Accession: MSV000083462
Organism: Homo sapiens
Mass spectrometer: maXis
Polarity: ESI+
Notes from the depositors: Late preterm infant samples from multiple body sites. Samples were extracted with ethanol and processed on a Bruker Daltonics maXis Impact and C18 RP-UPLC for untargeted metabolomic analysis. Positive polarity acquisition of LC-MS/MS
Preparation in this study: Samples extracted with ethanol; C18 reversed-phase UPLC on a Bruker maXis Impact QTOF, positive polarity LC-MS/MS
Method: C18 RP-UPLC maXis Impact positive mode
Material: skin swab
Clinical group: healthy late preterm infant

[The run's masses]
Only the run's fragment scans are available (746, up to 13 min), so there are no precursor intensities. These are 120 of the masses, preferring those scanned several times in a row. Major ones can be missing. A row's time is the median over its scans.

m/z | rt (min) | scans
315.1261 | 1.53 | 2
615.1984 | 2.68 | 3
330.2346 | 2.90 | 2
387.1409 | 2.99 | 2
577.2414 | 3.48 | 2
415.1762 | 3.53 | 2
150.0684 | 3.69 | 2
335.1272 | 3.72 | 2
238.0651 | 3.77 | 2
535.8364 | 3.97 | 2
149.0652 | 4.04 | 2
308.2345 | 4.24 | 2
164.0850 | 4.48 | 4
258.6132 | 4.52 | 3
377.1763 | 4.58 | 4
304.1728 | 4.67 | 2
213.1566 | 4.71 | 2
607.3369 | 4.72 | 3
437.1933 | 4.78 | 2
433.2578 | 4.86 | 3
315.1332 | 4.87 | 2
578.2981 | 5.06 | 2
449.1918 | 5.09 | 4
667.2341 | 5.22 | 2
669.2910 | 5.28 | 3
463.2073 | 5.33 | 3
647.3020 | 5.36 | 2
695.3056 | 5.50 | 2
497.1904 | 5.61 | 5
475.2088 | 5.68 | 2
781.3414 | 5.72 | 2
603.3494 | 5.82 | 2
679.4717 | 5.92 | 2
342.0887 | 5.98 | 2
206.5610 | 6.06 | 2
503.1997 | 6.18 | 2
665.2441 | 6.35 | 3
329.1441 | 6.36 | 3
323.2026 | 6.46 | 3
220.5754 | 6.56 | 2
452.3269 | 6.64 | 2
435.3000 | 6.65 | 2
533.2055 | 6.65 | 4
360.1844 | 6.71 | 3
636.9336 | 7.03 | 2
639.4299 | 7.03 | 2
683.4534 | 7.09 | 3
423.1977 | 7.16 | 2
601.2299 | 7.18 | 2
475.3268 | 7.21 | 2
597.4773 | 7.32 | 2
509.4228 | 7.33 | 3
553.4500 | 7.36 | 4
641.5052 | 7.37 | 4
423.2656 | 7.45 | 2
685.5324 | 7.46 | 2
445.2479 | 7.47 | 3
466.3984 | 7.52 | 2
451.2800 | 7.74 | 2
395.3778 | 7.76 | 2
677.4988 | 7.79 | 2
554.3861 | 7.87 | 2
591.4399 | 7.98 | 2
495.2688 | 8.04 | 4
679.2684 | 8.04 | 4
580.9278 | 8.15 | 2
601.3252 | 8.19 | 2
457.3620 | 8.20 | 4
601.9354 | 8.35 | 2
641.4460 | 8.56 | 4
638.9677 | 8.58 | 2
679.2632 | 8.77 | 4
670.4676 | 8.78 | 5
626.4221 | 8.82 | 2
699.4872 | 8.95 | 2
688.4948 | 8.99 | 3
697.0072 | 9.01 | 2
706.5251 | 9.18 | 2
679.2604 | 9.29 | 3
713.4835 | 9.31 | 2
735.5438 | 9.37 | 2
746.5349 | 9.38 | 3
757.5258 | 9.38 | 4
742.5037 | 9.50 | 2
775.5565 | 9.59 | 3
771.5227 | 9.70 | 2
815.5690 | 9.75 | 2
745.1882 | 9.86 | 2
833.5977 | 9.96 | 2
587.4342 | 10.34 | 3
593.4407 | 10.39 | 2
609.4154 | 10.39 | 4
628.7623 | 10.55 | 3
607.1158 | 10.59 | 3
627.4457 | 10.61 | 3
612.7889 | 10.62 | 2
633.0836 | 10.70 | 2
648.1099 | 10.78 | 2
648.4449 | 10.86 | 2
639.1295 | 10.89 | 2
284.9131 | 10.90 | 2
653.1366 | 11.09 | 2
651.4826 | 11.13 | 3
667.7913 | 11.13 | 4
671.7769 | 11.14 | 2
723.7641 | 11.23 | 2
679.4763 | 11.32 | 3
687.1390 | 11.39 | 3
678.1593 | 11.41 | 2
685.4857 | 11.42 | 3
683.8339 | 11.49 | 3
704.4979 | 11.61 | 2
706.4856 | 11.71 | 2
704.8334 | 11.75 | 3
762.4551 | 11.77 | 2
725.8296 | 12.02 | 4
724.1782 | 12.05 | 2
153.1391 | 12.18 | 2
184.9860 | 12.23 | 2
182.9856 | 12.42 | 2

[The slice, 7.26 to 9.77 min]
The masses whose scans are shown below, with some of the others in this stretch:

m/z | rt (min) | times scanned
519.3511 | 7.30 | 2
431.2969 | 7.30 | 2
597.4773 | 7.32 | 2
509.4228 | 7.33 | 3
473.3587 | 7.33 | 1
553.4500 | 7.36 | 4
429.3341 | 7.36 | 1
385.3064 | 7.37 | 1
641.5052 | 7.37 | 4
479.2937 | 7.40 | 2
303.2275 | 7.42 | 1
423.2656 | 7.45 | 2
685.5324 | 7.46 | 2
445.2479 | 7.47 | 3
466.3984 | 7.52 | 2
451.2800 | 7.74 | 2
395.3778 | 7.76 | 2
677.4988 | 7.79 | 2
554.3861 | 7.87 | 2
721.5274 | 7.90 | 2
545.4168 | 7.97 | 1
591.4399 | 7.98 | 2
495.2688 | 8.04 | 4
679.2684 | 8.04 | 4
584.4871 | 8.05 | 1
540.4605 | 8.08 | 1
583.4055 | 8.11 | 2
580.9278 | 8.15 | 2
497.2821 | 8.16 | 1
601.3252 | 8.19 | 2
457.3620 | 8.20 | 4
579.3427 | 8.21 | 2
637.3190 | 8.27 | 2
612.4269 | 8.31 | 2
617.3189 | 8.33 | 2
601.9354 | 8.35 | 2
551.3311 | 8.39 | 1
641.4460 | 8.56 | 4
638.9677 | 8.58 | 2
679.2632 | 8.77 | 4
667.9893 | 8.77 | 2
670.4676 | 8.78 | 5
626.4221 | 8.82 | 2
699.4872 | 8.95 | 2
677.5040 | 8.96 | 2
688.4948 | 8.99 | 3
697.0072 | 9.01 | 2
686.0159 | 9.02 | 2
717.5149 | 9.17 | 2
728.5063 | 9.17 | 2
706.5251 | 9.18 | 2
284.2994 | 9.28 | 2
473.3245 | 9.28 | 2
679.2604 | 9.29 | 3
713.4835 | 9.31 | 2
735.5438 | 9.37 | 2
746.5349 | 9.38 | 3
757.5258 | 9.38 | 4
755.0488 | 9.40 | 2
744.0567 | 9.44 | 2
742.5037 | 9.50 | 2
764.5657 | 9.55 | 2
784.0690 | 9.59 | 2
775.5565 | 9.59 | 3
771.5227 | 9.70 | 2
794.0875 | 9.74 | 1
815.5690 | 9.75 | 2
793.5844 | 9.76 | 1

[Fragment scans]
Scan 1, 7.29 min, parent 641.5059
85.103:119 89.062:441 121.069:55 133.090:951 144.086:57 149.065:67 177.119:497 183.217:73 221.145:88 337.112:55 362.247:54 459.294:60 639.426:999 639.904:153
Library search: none. No formula scored well. Small ions: 85.103 C6H13+.

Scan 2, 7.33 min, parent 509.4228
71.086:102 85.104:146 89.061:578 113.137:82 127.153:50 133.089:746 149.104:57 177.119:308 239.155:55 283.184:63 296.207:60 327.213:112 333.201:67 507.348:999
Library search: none. No formula scored well. Small ions: 89.061 C4H9O2+, 71.086 C5H11+.

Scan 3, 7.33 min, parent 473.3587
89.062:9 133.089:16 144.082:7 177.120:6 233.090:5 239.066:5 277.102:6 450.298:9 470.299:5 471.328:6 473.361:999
Best ion formula, uncertain: C30H49O4+. A better scan would help confirm this.

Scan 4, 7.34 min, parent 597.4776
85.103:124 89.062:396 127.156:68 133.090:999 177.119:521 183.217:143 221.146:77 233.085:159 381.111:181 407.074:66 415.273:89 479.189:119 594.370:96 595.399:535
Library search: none. No formula scored well. Small ions: 89.062 C4H9O2+, 85.103 C6H13+.

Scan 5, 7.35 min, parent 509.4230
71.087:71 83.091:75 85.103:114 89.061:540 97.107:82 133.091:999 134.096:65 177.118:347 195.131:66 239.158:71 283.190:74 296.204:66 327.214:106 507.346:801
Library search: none. No formula scored well. Small ions: 89.061 C4H9O2+, 85.103 C6H13+, 71.087 C5H11+.

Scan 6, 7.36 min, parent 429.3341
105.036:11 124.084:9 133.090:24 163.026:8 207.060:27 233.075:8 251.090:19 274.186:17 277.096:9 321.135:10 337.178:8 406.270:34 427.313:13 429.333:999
Best ion formula, uncertain: C23H45N2O5+. Another ion of the same compound would help confirm this.

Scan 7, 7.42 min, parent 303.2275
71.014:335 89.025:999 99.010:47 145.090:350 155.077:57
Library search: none. Candidate ion formulas, none certain: C15H31N2O4+ 0.14. Small ions: 71.014 C3H3O2+.

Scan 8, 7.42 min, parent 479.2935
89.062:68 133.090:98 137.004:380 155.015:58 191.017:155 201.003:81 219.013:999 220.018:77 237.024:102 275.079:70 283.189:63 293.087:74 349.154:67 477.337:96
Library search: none. Candidate ion formulas, none certain: C26H43N2O4S+ 0.12. Small ions: 89.062 C4H9O2+.

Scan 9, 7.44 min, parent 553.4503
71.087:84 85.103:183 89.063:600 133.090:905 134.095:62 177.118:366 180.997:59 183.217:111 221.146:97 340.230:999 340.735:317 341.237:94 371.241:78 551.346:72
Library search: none. No formula scored well. Small ions: 85.103 C6H13+, 71.087 C5H11+.

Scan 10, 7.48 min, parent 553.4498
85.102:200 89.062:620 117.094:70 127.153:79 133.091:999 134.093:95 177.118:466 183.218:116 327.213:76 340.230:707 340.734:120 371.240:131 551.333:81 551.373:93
Best ion formula, uncertain: C28H61N2O8+. Another ion of the same compound would help confirm this. Confidence 0.55.

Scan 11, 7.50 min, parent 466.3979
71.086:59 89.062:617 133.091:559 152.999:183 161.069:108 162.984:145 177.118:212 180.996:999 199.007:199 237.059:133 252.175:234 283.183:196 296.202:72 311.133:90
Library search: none. No formula scored well. Small ions: 89.062 C4H9O2+, 71.086 C5H11+.

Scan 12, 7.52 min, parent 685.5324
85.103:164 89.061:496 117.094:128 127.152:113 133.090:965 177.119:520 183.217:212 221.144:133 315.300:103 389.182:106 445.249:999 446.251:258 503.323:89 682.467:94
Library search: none. No formula scored well. Small ions: 89.061 C4H9O2+, 85.103 C6H13+.

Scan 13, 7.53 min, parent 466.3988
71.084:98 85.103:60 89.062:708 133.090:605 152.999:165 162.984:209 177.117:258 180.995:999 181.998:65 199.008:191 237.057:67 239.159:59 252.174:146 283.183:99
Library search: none. No formula scored well. Small ions: 89.062 C4H9O2+, 85.103 C6H13+, 71.084 C5H11+.

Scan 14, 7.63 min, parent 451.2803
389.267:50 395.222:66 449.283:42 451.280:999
Best ion formula, uncertain: C27H40NaO4+. Another ion of the same compound would help confirm this.

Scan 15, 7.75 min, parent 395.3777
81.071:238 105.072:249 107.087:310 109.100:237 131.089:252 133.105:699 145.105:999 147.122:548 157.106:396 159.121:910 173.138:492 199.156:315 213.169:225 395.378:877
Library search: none. No formula scored well. Small ions: 107.087 C8H11+, 81.071 C6H9+.

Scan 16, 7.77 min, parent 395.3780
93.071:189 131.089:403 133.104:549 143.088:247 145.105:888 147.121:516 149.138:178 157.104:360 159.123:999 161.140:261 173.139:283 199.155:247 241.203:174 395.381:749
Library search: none. No formula scored well. Small ions: 161.140 C6H17N4O+, 93.071 C7H9+.

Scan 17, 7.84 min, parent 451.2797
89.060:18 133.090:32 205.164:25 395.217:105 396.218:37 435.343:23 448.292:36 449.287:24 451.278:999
Best ion formula, uncertain: C27H40NaO4+. Another ion of the same compound would help confirm this.

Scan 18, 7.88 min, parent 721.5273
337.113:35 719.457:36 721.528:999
Best ion formula, uncertain: C40H74NaO9+. Another ion of the same compound would help confirm this.

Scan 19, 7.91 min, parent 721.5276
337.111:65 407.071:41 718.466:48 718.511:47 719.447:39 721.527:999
Best ion formula, uncertain: C40H74NaO9+. Another ion of the same compound would help confirm this.

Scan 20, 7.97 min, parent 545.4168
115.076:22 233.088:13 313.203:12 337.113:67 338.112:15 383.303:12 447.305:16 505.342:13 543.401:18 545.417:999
Best ion formula, uncertain: C32H58NaO5+. Another ion of the same compound would help confirm this.

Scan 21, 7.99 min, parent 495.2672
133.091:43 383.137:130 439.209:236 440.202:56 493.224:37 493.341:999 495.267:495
Composition C30H40O4P+; not identified further. A better scan would help confirm this.

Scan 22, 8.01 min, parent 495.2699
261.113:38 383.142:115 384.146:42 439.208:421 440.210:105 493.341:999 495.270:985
Composition C30H40O4P+; not identified further. A better scan would help confirm this.

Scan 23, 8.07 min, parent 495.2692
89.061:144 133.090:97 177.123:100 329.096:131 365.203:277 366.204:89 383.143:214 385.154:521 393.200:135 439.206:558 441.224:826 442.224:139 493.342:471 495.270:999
C30H40O4P+; most likely C30H39O4P as [M+H]+. No structure assigned. A better scan would help confirm this. Confidence 0.74.
Candidates for C30H39O4P [M+H]+, with the chance of each:
tris(4-tert-butylphenyl) phosphate, CC(C)(C)c1ccc(OP(=O)(Oc2ccc(C(C)(C)C)cc2)Oc2ccc(C(C)(C)C)cc2)cc1: 33%
tris[4-(2-methylpropyl)phenyl] phosphate, CC(C)Cc1ccc(OP(=O)(Oc2ccc(CC(C)C)cc2)Oc2ccc(CC(C)C)cc2)cc1: 10%
other: 57%

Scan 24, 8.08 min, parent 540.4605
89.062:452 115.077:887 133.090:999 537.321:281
Best ion formula, uncertain: C32H62NO5+. A better scan would help confirm this. Confidence 0.68.

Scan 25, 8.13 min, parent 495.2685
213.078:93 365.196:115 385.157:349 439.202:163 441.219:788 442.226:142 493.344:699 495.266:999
Best ion formula, uncertain: C30H40O4P+. A better scan would help confirm this. Confidence 0.75.
Candidates for C30H39O4P [M+H]+, with the chance of each:
tris(4-tert-butylphenyl) phosphate, CC(C)(C)c1ccc(OP(=O)(Oc2ccc(C(C)(C)C)cc2)Oc2ccc(C(C)(C)C)cc2)cc1: 22%
tris[4-(2-methylpropyl)phenyl] phosphate, CC(C)Cc1ccc(OP(=O)(Oc2ccc(CC(C)C)cc2)Oc2ccc(CC(C)C)cc2)cc1: 8%
Tris(tert-butylphenyl) phosphate, CC(C)(C)c1ccccc1OP(=O)(Oc1ccccc1C(C)(C)C)Oc1ccccc1C(C)(C)C: 3%
other: 67%

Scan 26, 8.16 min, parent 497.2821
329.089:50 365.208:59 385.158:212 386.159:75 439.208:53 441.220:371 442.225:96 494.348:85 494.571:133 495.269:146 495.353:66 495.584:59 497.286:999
Tentatively bis(2,4-ditert-butylphenyl) hydrogen phosphate, CC(C)(C)c1ccc(OP(=O)(O)Oc2ccc(C(C)(C)C)cc2C(C)(C)C)c(C(C)(C)C)c1 (C28H43O4P, [M+Na]+). Another ion of the same compound would help confirm this. Confidence 0.53.

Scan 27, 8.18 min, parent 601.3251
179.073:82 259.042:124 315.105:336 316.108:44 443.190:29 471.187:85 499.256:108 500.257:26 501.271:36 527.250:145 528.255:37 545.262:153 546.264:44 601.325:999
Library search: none. Candidate ion formulas, none certain: C30H49O12+ 0.25. Neutral losses: C4H8 to 545.262.

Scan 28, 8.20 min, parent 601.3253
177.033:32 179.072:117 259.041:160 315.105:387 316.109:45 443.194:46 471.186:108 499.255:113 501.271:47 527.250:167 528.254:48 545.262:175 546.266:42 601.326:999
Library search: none. Candidate ion formulas, none certain: C30H49O12+ 0.21. Neutral losses: C4H8 to 545.262.

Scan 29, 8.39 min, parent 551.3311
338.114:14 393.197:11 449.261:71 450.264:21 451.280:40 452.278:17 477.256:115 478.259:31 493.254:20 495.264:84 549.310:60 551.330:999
Best ion formula, uncertain: C33H44FN2O4+. A better scan would help confirm this. Confidence 0.71.
Candidates for C33H43FN2O4 [M+H]+, with the chance of each:
Cc1nc2c(cc(C3CCC(C)(C)CC3)n2C)c(-c2cc(F)c3c(c2C)CCCO3)c1C(OC(C)(C)C)C(=O)O: 27%
other: 73%

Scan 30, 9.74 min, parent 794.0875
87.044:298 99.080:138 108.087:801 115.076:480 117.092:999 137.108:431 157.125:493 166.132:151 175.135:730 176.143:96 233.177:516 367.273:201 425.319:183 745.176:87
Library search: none. No formula scored well. Small ions: 87.044 C4H7O2+.

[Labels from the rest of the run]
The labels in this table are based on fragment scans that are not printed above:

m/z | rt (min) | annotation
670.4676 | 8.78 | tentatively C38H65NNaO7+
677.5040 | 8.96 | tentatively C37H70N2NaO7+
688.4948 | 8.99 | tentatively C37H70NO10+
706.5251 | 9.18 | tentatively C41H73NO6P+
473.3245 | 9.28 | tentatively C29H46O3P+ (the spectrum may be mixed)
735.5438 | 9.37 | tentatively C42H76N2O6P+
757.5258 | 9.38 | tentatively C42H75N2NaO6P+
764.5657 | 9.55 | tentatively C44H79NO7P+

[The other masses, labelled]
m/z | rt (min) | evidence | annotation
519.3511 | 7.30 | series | probably an ethoxylated polymer, one of a series 44.026 Da apart in neutral mass
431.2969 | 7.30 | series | probably an ethoxylated polymer, one of a series 44.026 Da apart in neutral mass
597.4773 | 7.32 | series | probably an ethoxylated polymer, one of a series 44.026 Da apart in neutral mass
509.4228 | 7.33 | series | probably an ethoxylated polymer, one of a series 44.026 Da apart in neutral mass
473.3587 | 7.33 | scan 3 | tentatively C30H49O4+
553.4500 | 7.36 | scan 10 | tentatively C28H61N2O8+
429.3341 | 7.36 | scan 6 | tentatively C23H45N2O5+
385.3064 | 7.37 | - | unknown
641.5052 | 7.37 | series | probably an ethoxylated polymer, one of a series 44.026 Da apart in neutral mass
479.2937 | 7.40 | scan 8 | unknown
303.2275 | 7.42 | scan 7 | unknown
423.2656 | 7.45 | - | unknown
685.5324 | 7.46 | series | probably an ethoxylated polymer, one of a series 44.026 Da apart in neutral mass
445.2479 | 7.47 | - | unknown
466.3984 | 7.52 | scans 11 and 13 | unknown
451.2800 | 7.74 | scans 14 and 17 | tentatively C27H40NaO4+
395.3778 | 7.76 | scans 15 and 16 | unknown
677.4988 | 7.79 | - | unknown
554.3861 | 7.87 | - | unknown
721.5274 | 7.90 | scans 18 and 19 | tentatively C40H74NaO9+
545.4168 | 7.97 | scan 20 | tentatively C32H58NaO5+
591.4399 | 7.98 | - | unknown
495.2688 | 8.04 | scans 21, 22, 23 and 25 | probably C30H39O4P [M+H]+
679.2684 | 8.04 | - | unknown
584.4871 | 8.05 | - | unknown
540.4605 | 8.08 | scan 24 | tentatively C32H62NO5+
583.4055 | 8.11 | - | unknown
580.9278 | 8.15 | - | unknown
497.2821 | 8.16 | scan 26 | tentatively bis(2,4-ditert-butylphenyl) hydrogen phosphate, C28H43O4P [M+Na]+, usually a lab contaminant
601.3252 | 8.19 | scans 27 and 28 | unknown
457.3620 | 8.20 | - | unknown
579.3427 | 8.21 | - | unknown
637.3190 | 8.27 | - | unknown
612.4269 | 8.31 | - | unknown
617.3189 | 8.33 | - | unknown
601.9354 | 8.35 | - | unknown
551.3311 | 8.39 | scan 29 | tentatively C33H44FN2O4+
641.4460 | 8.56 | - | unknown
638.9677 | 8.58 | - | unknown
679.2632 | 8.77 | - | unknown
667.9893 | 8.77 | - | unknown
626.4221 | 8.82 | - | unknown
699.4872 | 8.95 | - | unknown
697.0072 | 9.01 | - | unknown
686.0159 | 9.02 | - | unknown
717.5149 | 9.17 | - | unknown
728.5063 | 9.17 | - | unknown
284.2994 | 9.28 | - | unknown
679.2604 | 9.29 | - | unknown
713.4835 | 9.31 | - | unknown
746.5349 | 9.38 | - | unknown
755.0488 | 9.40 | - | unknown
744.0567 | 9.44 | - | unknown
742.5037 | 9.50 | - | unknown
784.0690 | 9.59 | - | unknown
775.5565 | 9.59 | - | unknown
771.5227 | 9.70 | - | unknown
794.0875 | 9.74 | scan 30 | unknown
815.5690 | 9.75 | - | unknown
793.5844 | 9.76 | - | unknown